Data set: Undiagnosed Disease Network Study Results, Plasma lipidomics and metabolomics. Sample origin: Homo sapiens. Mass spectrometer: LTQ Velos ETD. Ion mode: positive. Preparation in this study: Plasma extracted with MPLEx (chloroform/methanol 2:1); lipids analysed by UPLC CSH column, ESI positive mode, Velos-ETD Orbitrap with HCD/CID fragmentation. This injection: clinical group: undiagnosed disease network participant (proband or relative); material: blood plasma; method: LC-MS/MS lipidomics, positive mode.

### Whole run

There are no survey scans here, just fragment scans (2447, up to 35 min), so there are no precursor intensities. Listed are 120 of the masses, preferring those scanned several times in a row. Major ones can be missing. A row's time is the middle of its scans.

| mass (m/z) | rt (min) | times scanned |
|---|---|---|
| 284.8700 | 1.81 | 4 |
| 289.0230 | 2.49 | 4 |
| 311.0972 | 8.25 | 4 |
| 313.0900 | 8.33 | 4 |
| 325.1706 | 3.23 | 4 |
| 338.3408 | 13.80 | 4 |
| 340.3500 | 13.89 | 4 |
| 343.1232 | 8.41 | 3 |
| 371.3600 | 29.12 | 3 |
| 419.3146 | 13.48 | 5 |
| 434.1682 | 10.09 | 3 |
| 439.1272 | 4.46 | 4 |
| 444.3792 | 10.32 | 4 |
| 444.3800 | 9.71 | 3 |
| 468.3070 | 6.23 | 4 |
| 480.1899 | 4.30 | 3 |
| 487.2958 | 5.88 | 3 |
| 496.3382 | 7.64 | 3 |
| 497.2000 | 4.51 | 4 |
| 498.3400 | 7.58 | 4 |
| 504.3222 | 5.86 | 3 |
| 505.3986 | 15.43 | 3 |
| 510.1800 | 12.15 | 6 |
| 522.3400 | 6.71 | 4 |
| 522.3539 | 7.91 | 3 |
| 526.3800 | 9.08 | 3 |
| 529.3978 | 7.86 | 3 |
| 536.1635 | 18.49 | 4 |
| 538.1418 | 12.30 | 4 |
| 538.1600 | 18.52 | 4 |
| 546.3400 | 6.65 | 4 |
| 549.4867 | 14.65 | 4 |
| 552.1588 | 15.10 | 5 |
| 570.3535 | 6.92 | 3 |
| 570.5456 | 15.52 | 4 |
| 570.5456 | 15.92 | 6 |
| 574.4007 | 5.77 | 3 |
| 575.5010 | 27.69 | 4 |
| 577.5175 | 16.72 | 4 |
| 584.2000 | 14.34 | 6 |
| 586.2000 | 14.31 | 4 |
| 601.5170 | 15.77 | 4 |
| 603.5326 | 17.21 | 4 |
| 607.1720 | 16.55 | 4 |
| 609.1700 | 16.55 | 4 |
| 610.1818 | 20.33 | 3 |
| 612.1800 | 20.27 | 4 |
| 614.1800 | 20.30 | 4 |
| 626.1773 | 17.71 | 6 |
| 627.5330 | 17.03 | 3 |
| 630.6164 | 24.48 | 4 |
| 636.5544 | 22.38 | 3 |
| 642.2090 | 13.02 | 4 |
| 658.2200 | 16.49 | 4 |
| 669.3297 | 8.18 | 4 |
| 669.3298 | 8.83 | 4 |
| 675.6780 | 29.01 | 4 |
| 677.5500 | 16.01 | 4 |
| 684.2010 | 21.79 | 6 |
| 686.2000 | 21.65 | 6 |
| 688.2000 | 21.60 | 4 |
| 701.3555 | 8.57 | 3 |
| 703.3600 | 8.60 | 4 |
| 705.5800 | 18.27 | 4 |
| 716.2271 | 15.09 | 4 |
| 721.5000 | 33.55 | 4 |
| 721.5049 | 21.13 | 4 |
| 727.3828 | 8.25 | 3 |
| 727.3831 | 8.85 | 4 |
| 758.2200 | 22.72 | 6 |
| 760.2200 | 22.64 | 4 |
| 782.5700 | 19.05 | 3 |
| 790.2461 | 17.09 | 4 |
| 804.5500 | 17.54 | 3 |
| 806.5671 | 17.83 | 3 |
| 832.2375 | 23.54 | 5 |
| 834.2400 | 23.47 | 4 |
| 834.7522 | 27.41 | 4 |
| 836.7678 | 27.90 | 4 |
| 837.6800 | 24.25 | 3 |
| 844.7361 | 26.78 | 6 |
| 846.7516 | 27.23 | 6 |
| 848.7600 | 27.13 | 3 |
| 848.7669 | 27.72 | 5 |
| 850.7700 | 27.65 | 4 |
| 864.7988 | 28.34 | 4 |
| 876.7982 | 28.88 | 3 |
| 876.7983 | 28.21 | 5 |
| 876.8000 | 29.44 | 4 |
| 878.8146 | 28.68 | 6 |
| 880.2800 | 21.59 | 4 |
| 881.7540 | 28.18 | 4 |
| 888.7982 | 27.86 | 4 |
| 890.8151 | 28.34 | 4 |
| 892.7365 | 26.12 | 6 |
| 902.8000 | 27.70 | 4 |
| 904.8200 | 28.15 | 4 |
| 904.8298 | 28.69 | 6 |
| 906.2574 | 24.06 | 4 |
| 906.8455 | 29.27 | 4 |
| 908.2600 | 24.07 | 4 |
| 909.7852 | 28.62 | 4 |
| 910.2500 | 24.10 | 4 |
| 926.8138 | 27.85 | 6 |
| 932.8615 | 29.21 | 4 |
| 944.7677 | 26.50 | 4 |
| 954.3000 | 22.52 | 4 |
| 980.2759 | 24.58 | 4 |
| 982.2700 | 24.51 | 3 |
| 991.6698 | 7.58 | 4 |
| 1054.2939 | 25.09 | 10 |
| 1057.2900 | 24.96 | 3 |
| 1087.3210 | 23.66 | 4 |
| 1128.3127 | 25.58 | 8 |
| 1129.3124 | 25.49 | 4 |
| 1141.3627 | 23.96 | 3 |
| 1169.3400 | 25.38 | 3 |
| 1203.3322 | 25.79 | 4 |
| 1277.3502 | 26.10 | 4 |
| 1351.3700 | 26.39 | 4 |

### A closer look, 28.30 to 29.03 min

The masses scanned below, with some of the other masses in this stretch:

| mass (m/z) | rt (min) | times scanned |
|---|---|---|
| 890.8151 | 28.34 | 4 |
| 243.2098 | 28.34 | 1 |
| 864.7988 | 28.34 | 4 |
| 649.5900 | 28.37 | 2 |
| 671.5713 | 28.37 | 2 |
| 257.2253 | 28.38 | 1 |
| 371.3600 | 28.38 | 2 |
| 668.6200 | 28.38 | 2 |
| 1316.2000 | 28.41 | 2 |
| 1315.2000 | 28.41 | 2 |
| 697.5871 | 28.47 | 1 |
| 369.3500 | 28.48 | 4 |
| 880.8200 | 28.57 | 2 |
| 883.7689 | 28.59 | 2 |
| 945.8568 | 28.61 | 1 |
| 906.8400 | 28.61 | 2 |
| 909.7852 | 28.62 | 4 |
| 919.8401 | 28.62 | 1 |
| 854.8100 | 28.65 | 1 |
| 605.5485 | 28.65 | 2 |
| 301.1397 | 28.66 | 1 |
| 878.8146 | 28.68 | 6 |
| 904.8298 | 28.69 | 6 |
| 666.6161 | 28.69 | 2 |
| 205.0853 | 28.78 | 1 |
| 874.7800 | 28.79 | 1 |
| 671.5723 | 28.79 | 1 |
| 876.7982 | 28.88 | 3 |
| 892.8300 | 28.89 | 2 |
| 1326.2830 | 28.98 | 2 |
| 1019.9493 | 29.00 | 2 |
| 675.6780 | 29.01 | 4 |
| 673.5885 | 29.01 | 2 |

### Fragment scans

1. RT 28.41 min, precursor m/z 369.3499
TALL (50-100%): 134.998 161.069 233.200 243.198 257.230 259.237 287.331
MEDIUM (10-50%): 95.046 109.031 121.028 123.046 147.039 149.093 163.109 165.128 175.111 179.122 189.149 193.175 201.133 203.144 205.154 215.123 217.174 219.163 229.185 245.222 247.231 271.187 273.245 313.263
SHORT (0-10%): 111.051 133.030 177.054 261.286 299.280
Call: The ion is C27H45+. This scan alone may not settle the call. Much of the strong signal is not assigned to this ion.

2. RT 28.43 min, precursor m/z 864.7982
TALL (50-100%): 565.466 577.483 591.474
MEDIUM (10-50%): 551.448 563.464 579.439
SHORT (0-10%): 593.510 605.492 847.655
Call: The ion is C54H106NO6+. This scan alone may not settle the call. Much of the strong signal is not assigned to this ion.

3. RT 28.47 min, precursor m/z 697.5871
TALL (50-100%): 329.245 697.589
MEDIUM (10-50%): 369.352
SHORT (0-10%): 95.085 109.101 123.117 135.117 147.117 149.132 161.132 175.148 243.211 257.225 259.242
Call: C47H78NaO2+; most likely C47H78O2 as [M+Na]+. No structure assigned. Estimated probability 0.95. Likely class: Steroids and steroid derivatives.
Peak formulas, by exact mass:
161.132 = C12H17+
329.245 = C20H34NaO2+
369.352 = C27H45+
697.589 = precursor

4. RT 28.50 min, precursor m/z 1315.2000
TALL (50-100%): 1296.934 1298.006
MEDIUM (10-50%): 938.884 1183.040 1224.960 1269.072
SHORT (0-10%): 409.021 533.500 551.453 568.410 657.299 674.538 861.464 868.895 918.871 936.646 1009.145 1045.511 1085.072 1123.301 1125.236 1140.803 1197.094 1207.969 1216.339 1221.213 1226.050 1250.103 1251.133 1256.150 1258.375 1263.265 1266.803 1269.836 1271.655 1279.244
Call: Tentative composition C90H156NO4+. This ion alone may not settle the call. Much of the strong signal is not assigned to this ion.

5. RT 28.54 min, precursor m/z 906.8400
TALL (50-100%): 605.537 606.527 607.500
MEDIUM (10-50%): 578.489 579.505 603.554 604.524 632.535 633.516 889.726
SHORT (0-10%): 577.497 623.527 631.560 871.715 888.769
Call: Tentative composition C57H110NO6+. The selected precursor is its M+2 isotope peak.

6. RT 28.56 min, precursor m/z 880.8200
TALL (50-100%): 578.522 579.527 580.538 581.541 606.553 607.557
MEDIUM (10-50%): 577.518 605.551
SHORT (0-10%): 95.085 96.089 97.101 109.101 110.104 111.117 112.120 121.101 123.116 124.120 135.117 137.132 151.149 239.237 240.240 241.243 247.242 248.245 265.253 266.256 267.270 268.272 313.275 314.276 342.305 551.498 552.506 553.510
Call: The ion is C55H108NO6+. The selected precursor is its M+2 isotope peak.

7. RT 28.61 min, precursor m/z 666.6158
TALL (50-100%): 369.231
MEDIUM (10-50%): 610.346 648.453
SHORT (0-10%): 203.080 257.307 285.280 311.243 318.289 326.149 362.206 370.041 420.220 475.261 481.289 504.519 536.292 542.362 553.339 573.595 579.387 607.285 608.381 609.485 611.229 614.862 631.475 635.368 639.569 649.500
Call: The ion is C45H80NO2+. This scan alone may not settle the call. Much of the strong signal is not assigned to this ion.

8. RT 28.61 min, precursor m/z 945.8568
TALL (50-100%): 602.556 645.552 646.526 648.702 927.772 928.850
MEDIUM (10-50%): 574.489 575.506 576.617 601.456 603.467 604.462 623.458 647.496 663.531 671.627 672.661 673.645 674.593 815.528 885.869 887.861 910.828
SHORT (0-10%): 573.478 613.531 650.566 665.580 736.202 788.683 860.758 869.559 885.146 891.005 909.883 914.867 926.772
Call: Tentative composition C59H113N2O6+. This ion alone may not settle the call.

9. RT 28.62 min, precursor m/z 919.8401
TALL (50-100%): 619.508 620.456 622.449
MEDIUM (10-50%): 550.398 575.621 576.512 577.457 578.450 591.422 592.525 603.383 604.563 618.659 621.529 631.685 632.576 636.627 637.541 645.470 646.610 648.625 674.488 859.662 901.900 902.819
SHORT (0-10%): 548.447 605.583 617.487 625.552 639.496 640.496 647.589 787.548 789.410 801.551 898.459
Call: Tentative composition C57H111N2O6+. This ion alone may not settle the call.

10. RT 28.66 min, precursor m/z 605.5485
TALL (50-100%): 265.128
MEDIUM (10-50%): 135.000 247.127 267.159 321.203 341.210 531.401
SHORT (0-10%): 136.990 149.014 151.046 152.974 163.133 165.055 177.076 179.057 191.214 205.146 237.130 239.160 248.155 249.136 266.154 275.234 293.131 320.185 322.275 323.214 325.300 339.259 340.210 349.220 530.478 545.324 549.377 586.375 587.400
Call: The ion is C39H73O4+. This scan alone may not settle the call.

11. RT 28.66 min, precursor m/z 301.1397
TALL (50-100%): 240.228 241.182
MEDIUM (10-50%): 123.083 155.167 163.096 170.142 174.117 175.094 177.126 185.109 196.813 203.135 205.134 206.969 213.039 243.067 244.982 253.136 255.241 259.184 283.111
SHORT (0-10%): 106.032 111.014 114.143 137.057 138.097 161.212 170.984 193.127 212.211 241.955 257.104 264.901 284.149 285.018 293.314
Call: Tentative composition C16H22NaO4+. This scan alone may not settle the call.

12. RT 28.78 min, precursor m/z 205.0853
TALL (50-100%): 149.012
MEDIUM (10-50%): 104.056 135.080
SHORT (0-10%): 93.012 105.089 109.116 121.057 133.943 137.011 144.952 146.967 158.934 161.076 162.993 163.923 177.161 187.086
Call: The ion is C12H13O3+. This scan alone may not settle the call. Much of the strong signal is not assigned to this ion.

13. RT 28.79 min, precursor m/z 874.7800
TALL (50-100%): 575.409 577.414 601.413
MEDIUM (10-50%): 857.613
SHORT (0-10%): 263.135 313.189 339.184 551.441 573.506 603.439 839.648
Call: Tentative composition C55H104NO6+. This scan alone may not settle the call. Much of the strong signal is not assigned to this ion.

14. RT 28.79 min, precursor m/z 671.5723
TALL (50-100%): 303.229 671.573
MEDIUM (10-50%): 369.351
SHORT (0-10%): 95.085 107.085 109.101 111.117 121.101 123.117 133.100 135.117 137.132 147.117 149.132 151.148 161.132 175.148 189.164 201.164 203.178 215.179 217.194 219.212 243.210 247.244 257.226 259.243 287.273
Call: A weak lead: CE 18:2, C45H76O2, [M+Na]+. Estimated probability 0.58.
Peak formulas, by exact mass:
147.117 = C11H15+
161.132 = C12H17+
303.229 = C18H32NaO2+
369.351 = C27H45+
671.573 = precursor

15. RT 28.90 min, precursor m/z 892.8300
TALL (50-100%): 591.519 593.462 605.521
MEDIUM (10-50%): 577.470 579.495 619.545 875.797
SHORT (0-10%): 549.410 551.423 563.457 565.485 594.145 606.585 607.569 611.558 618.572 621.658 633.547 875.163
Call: Tentative composition C56H110NO6+. Much of the strong signal is not assigned to this ion.

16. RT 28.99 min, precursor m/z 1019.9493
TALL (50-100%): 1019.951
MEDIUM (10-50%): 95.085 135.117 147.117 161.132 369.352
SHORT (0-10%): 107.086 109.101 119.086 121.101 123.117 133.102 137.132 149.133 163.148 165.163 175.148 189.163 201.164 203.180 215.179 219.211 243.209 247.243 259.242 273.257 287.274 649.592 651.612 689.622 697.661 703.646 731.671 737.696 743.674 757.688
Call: C72H123O2+; most likely C72H122O2 as [M+H]+. No structure assigned. This scan alone may not settle the call. Estimated probability 0.71.
Peak formulas, by exact mass:
95.085 = C7H11+
107.086 = C8H11+
109.101 = C8H13+
119.086 = C9H11+
121.101 = C9H13+
123.117 = C9H15+
133.102 = C10H13+
135.117 = C10H15+
137.132 = C10H17+
147.117 = C11H15+
149.133 = C11H17+
161.132 = C12H17+
163.148 = C12H19+
165.163 = C12H21+
175.148 = C13H19+
189.163 = C14H21+
201.164 = C15H21+
203.180 = C15H23+
215.179 = C16H23+
219.211 = C16H27+
259.242 = C19H31+
273.257 = C20H33+
287.274 = C21H35+
369.352 = C27H45+
649.592 = C45H77O2+
689.622 = C48H81O2+
731.671 = C51H87O2+
737.696 = C54H89+
1019.951 = precursor
Candidates for C72H122O2 [M+H]+, with the chance of each:
CC(C)CCCC(C)C1CCC2C3CC=C4CC(CCCCCCCCC=CCCCCCCCC(=O)OC5CCC6(C)C(=CCC7C6CCC6(C)C(C(C)CCCC(C)C)CCC76)C5)CCC4(C)C3CCC12C, p=25%
not listed, p=75%

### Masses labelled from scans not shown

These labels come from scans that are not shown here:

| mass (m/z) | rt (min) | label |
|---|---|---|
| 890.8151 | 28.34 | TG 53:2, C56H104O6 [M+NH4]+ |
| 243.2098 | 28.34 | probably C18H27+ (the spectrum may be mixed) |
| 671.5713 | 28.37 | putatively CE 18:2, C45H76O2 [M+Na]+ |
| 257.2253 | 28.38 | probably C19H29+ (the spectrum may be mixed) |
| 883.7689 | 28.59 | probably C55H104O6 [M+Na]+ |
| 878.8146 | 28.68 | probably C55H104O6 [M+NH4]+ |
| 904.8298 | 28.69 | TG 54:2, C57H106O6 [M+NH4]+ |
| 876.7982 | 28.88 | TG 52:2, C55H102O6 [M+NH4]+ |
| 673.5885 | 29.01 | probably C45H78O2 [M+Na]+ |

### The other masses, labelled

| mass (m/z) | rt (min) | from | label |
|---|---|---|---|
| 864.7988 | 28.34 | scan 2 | probably C54H106NO6+ (the spectrum may be mixed) |
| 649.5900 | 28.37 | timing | probably [M+H]+ of the molecule that gives 671.5713 (putatively CE 18:2) |
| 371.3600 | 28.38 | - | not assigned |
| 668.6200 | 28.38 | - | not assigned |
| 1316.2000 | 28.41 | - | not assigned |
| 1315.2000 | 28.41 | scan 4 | tentatively C90H156NO4+ (the spectrum may be mixed) |
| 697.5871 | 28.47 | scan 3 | probably C47H78O2 [M+Na]+ |
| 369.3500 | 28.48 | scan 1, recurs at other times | probably C27H45+ (the spectrum may be mixed) (perhaps background, or a peak's tail) |
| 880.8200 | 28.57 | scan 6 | perhaps an isotope peak of C55H108NO6+ |
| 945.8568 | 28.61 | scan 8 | tentatively C59H113N2O6+ |
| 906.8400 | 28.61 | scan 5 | perhaps an isotope peak of C57H110NO6+ |
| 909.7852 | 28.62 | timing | probably [M+Na]+ of the molecule that gives 904.8298 (TG 54:2) |
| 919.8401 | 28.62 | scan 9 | tentatively C57H111N2O6+ |
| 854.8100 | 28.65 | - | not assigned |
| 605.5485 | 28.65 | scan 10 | probably C39H73O4+ |
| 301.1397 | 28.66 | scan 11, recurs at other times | tentatively C16H22NaO4+ (perhaps background, or a peak's tail) |
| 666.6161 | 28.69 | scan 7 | probably C45H80NO2+ (the spectrum may be mixed) |
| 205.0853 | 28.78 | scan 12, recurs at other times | probably C12H13O3+ (the spectrum may be mixed) (perhaps background, or a peak's tail) |
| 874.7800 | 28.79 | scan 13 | tentatively C55H104NO6+ (the spectrum may be mixed) |
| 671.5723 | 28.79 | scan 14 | tentatively CE 18:2, C45H76O2 [M+Na]+ |
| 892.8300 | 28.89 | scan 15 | tentatively C56H110NO6+ (the spectrum may be mixed) |
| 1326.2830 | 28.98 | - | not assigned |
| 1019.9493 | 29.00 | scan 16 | probably C72H122O2 [M+H]+ |
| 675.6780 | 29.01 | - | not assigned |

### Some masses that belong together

- At 28.37 min, 2 masses probably come from one molecule, putatively CE 18:2 (C45H76O2): 671.5713 [M+Na]+ and 649.5900 [M+H]+.
- At 28.69 min, 2 masses probably come from one molecule, TG 54:2 (C57H106O6): 904.8298 [M+NH4]+ and 909.7852 [M+Na]+.